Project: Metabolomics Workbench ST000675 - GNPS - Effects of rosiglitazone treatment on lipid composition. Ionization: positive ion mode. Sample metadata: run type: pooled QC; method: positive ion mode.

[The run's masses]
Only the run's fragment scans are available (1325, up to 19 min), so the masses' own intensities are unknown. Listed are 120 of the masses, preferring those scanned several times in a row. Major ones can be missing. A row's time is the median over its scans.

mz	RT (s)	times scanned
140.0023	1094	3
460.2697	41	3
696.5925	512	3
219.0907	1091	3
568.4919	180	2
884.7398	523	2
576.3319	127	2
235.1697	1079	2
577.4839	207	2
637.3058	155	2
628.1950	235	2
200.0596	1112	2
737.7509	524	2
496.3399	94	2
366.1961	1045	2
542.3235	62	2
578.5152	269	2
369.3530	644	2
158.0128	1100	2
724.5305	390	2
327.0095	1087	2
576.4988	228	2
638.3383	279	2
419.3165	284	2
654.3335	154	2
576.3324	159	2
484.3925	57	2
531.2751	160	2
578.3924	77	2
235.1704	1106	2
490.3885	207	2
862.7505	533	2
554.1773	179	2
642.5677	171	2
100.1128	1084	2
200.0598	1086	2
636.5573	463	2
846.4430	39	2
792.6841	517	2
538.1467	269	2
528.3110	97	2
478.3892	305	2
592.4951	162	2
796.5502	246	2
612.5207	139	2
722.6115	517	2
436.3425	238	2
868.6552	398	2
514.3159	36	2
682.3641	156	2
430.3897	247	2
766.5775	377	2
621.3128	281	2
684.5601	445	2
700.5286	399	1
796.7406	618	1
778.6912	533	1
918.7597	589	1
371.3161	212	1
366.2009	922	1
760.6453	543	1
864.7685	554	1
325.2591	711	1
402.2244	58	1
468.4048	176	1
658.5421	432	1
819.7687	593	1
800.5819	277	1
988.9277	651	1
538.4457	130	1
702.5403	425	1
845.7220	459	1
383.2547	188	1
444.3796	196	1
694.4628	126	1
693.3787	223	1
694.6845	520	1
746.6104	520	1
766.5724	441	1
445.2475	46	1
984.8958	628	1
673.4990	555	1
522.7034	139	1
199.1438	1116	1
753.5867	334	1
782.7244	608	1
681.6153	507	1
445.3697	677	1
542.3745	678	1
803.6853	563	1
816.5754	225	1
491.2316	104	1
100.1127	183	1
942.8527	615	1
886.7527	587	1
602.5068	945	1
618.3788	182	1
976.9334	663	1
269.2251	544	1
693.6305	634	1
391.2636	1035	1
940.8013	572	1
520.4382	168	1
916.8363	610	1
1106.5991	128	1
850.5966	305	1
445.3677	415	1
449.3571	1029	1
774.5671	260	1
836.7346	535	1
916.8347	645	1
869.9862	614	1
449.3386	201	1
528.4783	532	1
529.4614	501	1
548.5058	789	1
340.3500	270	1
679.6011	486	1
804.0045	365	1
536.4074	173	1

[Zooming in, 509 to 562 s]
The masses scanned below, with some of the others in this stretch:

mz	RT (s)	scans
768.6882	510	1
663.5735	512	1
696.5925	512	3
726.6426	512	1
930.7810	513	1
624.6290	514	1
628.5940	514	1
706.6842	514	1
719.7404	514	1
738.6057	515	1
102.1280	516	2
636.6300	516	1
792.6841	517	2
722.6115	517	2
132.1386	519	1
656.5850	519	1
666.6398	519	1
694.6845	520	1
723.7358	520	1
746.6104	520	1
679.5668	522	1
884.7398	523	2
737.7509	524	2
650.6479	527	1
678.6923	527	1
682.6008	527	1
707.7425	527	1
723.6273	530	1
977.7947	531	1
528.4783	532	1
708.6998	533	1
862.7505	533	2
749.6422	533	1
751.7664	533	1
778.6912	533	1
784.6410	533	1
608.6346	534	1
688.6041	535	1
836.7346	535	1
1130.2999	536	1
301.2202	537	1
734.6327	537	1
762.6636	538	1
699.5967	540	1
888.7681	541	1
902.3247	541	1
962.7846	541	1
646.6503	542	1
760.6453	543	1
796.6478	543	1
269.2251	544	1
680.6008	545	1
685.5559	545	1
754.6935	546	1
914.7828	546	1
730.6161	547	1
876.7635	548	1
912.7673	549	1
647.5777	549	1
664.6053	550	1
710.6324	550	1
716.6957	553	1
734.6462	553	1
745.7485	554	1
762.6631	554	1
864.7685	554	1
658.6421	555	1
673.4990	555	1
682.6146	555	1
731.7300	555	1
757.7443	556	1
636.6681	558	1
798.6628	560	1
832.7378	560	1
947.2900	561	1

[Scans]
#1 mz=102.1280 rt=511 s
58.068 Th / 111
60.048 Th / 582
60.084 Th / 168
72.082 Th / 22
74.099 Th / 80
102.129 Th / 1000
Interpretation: Best ion formula, uncertain: C6H16N+.

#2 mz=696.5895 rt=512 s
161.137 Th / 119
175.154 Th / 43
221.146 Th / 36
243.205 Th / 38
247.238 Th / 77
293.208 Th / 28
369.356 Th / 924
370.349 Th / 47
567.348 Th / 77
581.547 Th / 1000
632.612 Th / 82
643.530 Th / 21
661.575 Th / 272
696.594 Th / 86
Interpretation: Best ion formula, uncertain: C45H78NO4+. This scan alone may not settle the call.

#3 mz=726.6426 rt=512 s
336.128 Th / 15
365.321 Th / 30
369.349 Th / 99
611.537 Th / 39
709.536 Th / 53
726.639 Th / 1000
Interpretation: Composition C47H84NO4+; not identified further. This scan alone may not settle the call.

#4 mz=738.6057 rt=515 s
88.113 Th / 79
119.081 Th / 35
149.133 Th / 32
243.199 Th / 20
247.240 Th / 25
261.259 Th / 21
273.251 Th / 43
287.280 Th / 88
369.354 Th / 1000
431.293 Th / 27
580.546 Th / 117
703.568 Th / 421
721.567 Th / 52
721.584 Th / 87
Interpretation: Best ion formula, uncertain: C47H80NO5+.
Peak formulas, by exact mass: m/z 369.354 C27H45+; m/z 580.546 C40H70NO+ (loss of C7H10O4); m/z 703.568 C47H75O4+ (loss of H2O + NH3); m/z 721.584 C47H77O5+ (loss of NH3)

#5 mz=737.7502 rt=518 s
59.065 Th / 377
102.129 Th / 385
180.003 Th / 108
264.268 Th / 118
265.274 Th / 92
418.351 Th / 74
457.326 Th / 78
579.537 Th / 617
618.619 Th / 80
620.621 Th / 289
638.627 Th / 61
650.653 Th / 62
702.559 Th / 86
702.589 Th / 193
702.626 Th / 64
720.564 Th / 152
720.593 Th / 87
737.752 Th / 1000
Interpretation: By mass alone: 102.129 C6H16N+.

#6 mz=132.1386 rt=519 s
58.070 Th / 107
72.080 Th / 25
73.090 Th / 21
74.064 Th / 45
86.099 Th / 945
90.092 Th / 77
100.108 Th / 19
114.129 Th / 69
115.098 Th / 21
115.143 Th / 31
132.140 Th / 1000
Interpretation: Composition C7H18NO+; not identified further. This scan alone may not settle the call. Some main peaks are unassigned, so the spectrum may be mixed.

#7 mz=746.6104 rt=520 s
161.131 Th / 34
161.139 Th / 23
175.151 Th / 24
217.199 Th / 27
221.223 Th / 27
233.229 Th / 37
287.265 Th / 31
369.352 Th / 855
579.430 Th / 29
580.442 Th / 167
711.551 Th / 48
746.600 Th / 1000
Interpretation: Likely the lipid CE 22:6;O2 (C49H76O4, [M+NH4]+).
Peak formulas, by exact mass: m/z 233.229 C17H29+; m/z 369.352 C27H45+; m/z 580.442 C37H58NO4+ (loss of C12H22)

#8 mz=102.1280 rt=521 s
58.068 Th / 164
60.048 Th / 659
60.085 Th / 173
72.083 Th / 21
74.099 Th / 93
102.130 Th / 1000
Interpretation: Best ion formula, uncertain: C6H16N+.

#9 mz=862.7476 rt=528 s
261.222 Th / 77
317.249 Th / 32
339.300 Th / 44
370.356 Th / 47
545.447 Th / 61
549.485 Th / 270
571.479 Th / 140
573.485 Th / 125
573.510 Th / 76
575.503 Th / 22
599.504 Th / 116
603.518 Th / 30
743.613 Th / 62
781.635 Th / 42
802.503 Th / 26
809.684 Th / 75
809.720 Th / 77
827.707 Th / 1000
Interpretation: C53H100NO7+; most likely C53H96O7 as [M+NH4]+. No structure assigned.

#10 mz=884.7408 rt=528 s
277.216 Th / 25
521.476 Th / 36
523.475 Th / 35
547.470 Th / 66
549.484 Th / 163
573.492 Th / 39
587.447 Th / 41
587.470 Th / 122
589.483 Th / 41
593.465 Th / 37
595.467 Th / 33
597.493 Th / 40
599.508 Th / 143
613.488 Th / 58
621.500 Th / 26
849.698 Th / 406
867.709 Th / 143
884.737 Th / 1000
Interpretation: C55H98NO7+; most likely C55H94O7 as [M+NH4]+. No structure assigned. This scan alone may not settle the call.
Peak formulas, by exact mass: m/z 277.216 C18H29O2+; m/z 521.476 C37H61O+; m/z 523.475 C33H63O4+; m/z 573.492 C37H65O4+; m/z 587.470 C37H63O5+; m/z 589.483 C37H65O5+; m/z 597.493 C39H65O4+; m/z 599.508 C39H67O4+; m/z 613.488 C39H65O5+; m/z 849.698 C55H93O6+ (loss of H2O + NH3); m/z 867.709 C55H95O7+ (loss of NH3); m/z 884.737 C55H98NO7+ (precursor)

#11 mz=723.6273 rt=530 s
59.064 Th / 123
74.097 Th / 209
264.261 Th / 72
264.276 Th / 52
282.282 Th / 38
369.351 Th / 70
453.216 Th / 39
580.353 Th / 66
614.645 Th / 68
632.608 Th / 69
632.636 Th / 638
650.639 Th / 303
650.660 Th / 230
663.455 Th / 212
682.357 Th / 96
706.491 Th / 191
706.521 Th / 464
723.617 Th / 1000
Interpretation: Composition C43H83N2O6+; not identified further. Another ion of the same compound would help confirm this.

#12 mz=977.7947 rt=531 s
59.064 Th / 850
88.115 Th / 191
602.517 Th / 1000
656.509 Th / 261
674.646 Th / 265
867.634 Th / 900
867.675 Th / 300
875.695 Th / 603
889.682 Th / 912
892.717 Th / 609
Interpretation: Best ion formula, uncertain: C61H105N2O7+. Another ion of the same compound would help confirm this.
Peak formulas, by exact mass: m/z 602.517 C38H68NO4+; m/z 674.646 C44H84NO3+; m/z 875.695 C55H91N2O6+ (loss of C6H14O); m/z 889.682 C56H91NO7+•; m/z 892.717 C60H94NO4+

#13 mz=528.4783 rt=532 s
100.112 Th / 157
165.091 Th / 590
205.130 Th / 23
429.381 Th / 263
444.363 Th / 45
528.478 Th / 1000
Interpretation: Best ion formula, uncertain: C35H62NO2+. Class: Prenol lipids.
Peak formulas, by exact mass: m/z 100.112 C6H14N+; m/z 165.091 C10H13O2+; m/z 528.478 C35H62NO2+ (precursor)

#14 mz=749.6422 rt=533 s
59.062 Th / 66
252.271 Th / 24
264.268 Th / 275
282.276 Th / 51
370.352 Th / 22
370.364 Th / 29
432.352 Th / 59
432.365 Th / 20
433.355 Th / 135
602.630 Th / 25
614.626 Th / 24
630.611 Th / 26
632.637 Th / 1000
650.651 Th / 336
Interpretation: Ranked ion formulas (unconfirmed): C45H85N2O6+, score 0.12.

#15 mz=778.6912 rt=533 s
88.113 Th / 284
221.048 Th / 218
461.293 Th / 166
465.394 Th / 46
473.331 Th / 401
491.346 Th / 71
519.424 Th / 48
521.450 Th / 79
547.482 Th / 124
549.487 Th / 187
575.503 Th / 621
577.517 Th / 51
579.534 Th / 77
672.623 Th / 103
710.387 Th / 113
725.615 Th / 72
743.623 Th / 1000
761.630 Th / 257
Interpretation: Composition C48H92NO6+; not identified further. This scan alone may not settle the call.

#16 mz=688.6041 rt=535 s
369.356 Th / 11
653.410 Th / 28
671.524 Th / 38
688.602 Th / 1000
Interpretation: Best ion formula, uncertain: C47H78NO2+.

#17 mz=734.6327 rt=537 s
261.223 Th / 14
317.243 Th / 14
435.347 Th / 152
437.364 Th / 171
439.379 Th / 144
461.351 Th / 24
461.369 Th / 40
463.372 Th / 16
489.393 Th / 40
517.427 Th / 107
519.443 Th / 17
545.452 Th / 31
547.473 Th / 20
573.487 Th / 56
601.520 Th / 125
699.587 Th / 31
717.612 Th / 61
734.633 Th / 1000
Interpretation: [M+NH4]+ of TG 42:3, C45H80O6 (rule-based lipid annotation). Only the total of carbons and double bonds is known.
Peak formulas, by exact mass: m/z 261.223 C18H29O+; m/z 435.347 C27H47O4+; m/z 437.364 C27H49O4+; m/z 439.379 C27H51O4+; m/z 461.351 C28H47NO4+•; m/z 489.393 C31H53O4+; m/z 517.427 C33H57O4+; m/z 519.443 C33H59O4+; m/z 547.473 C35H63O4+ (loss of C10H21NO2); m/z 573.487 C37H65O4+ (loss of C8H19NO2); m/z 601.520 C39H69O4+ (loss of C6H15NO2); m/z 734.633 C45H84NO6+ (precursor)

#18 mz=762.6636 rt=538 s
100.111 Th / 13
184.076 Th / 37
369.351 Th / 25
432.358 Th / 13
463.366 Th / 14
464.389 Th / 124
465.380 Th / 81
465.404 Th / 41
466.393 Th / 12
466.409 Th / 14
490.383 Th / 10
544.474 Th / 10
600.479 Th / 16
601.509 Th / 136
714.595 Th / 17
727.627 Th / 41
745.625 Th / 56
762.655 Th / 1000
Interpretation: Losses from the precursor: H2O + NH3 to 727.627. By mass alone: 100.111 C6H14N+.

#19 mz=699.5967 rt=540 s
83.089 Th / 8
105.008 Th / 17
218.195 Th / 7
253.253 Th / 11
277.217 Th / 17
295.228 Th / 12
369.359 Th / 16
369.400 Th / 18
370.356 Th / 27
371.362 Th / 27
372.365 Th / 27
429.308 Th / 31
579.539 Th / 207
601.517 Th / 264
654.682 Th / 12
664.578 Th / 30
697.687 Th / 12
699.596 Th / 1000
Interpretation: Appears at about the same time as scan 17, and the two masses fit one molecule, C45H80O6, as [M+NH4]+ there and [M+H-H2O]+ here. Without that clue: Reads as inorganic or metal-containing ion.

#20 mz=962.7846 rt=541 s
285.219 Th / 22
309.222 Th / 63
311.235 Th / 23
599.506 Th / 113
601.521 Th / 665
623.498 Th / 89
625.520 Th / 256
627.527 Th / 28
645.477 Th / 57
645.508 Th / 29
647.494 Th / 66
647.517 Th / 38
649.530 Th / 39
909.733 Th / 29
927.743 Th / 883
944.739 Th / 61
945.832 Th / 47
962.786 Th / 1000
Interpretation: Best ion formula, uncertain: C59H105NNaO7+. Another ion of the same compound would help confirm this.
Peak formulas, by exact mass: m/z 309.222 C22H29O+; m/z 647.494 C39H67O7+; m/z 962.786 C59H105NNaO7+ (precursor)

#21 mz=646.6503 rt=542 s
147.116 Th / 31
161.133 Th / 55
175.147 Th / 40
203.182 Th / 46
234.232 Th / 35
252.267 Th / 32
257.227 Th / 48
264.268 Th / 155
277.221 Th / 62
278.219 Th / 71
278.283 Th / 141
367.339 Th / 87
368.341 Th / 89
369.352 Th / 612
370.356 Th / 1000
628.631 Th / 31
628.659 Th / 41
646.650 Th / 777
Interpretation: Composition C43H84NO2+; not identified further. Another ion of the same compound would help confirm this.

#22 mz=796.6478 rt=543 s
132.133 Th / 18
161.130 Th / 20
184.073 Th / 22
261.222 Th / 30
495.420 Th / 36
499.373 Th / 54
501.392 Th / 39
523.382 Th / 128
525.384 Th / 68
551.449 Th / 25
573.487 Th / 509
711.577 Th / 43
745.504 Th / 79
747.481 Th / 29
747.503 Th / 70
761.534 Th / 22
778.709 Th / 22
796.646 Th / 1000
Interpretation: Best ion formula, uncertain: C50H86NO6+.
Peak formulas, by exact mass: m/z 261.222 C18H29O+; m/z 495.420 C34H55O2+; m/z 501.392 C32H53O4+; m/z 523.382 C34H51O4+; m/z 525.384 C33H51NO4+•; m/z 551.449 C37H59O3+; m/z 573.487 C37H65O4+; m/z 711.577 C49H75O3+; m/z 796.646 C50H86NO6+ (precursor)

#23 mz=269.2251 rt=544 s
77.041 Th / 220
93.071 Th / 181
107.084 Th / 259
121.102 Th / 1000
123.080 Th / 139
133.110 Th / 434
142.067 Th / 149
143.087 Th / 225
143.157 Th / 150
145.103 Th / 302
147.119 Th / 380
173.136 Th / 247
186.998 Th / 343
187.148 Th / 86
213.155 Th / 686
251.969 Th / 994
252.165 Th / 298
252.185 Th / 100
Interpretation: By mass alone: 121.102 C9H13+, 93.071 C7H9+.

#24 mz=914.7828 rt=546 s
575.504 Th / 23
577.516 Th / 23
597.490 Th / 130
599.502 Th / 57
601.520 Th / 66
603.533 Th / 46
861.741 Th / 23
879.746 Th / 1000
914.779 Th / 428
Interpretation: Best ion formula, uncertain: C57H104NO7+.
Peak formulas, by exact mass: m/z 597.490 C39H65O4+; m/z 599.502 C39H67O4+; m/z 601.520 C39H69O4+; m/z 603.533 C39H71O4+; m/z 879.746 C57H99O6+ (loss of H2O + NH3); m/z 914.779 C57H104NO7+ (precursor)

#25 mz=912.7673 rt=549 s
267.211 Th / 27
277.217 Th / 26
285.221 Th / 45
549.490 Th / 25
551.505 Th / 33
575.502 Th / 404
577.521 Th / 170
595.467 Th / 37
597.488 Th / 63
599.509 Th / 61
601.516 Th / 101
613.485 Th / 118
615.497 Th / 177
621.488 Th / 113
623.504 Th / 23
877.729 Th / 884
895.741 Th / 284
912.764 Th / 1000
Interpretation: Best ion formula, uncertain: C57H102NO7+.
Peak formulas, by exact mass: m/z 285.221 C20H29O+; m/z 575.502 C37H67O4+; m/z 577.521 C37H69O4+; m/z 597.488 C39H65O4+; m/z 599.509 C39H67O4+; m/z 613.485 C39H65O5+; m/z 615.497 C39H67O5+; m/z 877.729 C57H97O6+ (loss of H2O + NH3); m/z 895.741 C57H99O7+ (loss of NH3); m/z 912.764 C57H102NO7+ (precursor)

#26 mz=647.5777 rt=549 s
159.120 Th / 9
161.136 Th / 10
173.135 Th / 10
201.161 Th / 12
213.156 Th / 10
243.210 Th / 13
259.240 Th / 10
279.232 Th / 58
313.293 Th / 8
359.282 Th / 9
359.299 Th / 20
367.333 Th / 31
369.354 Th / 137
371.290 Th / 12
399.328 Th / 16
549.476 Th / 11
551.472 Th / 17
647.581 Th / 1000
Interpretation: C45H75O2+; most likely C45H74O2 as [M+H]+. No structure assigned. Class: Steroids and steroid derivatives.
Peak formulas, by exact mass: m/z 243.210 C18H27+; m/z 279.232 C18H31O2+; m/z 369.354 C27H45+; m/z 399.328 C27H43O2+; m/z 647.581 C45H75O2+ (precursor)

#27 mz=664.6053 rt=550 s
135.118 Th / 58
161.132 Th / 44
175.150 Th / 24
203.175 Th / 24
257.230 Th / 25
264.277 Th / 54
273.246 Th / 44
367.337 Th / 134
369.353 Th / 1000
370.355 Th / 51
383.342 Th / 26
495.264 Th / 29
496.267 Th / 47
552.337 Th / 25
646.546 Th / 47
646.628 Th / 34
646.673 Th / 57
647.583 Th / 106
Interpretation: Elutes with scan 26, and together they fit one molecule, C45H74O2, as [M+H]+ there and [M+NH4]+ here. [M+NH4]+ of CE 18:3, C45H74O2 (rule-based lipid annotation). Double-bond position and branching are not determined.
Peak formulas, by exact mass: m/z 135.118 C10H15+; m/z 367.337 C27H43+; m/z 369.353 C27H45+; m/z 647.583 C45H75O2+ (loss of NH3)

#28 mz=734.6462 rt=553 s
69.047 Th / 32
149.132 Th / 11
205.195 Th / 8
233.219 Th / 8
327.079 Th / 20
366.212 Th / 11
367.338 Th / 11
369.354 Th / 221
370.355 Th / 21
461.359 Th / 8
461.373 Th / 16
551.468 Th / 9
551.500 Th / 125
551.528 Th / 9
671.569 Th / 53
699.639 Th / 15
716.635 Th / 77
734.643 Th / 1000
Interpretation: Best ion formula, uncertain: C49H84NO3+.
Peak formulas, by exact mass: m/z 367.338 C27H43+; m/z 369.354 C27H45+; m/z 716.635 C49H82NO2+ (loss of H2O); m/z 734.643 C49H84NO3+ (precursor)

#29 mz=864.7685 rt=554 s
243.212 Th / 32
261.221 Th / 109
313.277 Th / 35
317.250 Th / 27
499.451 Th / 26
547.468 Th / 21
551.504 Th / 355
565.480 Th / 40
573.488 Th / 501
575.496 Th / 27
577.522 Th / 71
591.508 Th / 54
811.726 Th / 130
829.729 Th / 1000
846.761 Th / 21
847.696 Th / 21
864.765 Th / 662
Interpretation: C53H102NO7+; most likely C53H98O7 as [M+NH4]+. No structure assigned. Class: Glycerolipids.
Peak formulas, by exact mass: m/z 261.221 C18H29O+; m/z 551.504 C35H67O4+; m/z 577.522 C37H69O4+; m/z 811.726 C53H95O5+ (loss of 2 H2O + NH3); m/z 829.729 C53H97O6+ (loss of H2O + NH3); m/z 864.765 C53H102NO7+ (precursor)

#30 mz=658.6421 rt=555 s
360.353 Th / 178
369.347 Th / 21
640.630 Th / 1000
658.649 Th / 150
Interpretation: Reads as inorganic or metal-containing ion. This scan alone may not settle the call.

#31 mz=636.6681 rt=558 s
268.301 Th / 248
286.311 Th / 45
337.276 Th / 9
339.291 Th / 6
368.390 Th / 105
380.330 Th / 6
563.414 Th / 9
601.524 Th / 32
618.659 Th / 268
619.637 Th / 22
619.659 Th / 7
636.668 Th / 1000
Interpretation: Tentatively N-[(2S,3R)-3-hydroxyoctadecan-2-yl]tetracosanamide, CCCCCCCCCCCCCCCCCCCCCCCC(=O)NC(C)C(O)CCCCCCCCCCCCCCC or a related isomer (C42H85NO2, [M+H]+).
Peak formulas, by exact mass: m/z 268.301 C18H38N+; m/z 286.311 C18H40NO+; m/z 368.390 C24H50NO+; m/z 618.659 C42H84NO+ (loss of H2O); m/z 619.637 C42H83O2+ (loss of NH3); m/z 636.668 C42H86NO2+ (precursor)

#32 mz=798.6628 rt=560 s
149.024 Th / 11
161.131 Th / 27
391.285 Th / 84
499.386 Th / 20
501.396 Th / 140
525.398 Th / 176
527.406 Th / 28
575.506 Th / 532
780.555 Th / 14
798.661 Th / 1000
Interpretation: Best ion formula, uncertain: C50H88NO6+.
Peak formulas, by exact mass: m/z 391.285 C24H39O4+; m/z 501.396 C32H53O4+; m/z 525.398 C34H53O4+; m/z 575.506 C37H67O4+; m/z 798.661 C50H88NO6+ (precursor)

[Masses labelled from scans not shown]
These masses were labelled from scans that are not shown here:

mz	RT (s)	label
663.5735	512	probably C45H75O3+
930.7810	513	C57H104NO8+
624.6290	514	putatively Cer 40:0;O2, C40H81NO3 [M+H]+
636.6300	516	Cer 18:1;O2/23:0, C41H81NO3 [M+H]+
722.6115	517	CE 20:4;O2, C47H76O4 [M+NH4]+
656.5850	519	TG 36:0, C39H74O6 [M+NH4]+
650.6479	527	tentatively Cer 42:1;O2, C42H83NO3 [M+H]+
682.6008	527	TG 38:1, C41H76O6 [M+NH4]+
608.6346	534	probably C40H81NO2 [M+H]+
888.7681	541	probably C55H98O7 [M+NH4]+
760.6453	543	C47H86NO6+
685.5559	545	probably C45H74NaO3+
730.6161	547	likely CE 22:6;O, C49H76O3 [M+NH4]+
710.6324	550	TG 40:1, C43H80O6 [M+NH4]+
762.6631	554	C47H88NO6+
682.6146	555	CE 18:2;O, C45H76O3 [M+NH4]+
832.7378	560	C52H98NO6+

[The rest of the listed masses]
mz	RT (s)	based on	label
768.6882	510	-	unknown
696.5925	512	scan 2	tentatively C45H78NO4+
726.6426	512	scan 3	probably C47H84NO4+
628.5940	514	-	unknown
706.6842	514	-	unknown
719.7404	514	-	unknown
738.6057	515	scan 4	tentatively C47H80NO5+
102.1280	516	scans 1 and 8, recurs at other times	tentatively C6H16N+ (perhaps background, or a peak's tail)
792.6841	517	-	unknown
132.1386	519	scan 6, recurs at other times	probably C7H18NO+ (the spectrum may be mixed) (perhaps background, or a peak's tail)
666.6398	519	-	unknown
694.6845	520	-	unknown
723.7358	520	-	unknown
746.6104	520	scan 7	likely CE 22:6;O2, C49H76O4 [M+NH4]+
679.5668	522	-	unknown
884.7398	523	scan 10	probably C55H94O7 [M+NH4]+
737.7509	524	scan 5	unknown
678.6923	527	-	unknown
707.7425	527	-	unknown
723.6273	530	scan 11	probably C43H83N2O6+
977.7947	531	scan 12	tentatively C61H105N2O7+
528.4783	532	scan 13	tentatively C35H62NO2+
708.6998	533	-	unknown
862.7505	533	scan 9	probably C53H96O7 [M+NH4]+
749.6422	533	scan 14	unknown
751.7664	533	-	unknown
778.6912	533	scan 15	probably C48H92NO6+
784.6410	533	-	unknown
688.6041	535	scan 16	tentatively C47H78NO2+
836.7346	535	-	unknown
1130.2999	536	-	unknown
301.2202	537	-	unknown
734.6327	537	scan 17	TG 42:3, C45H80O6 [M+NH4]+
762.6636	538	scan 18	unknown
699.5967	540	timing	probably [M+H-H2O]+ of the molecule that gives 734.6327 (TG 42:3)
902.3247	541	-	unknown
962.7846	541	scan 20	tentatively C59H105NNaO7+
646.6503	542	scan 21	probably C43H84NO2+
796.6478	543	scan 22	tentatively C50H86NO6+
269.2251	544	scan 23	unknown
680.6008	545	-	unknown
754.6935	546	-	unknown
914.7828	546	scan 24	tentatively C57H104NO7+
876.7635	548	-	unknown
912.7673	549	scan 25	tentatively C57H102NO7+
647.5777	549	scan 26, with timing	probably [M+H]+ of the molecule that gives 664.6053 (CE 18:3)
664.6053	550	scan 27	CE 18:3, C45H74O2 [M+NH4]+
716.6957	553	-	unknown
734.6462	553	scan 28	tentatively C49H84NO3+
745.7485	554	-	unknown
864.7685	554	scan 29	probably C53H98O7 [M+NH4]+
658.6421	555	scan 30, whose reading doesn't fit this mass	unknown
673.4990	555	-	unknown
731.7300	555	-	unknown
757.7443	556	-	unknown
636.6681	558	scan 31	tentatively N-[(2S,3R)-3-hydroxyoctadecan-2-yl]tetracosanamide or an isomer, C42H85NO2 [M+H]+
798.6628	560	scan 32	tentatively C50H88NO6+
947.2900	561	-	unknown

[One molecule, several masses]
- At 537 s, 2 masses probably come from one molecule, TG 42:3 (C45H80O6): 734.6327 [M+NH4]+ and 699.5967 [M+H-H2O]+.
- At 550 s, 2 masses probably come from one molecule, CE 18:3 (C45H74O2): 664.6053 [M+NH4]+ and 647.5777 [M+H]+.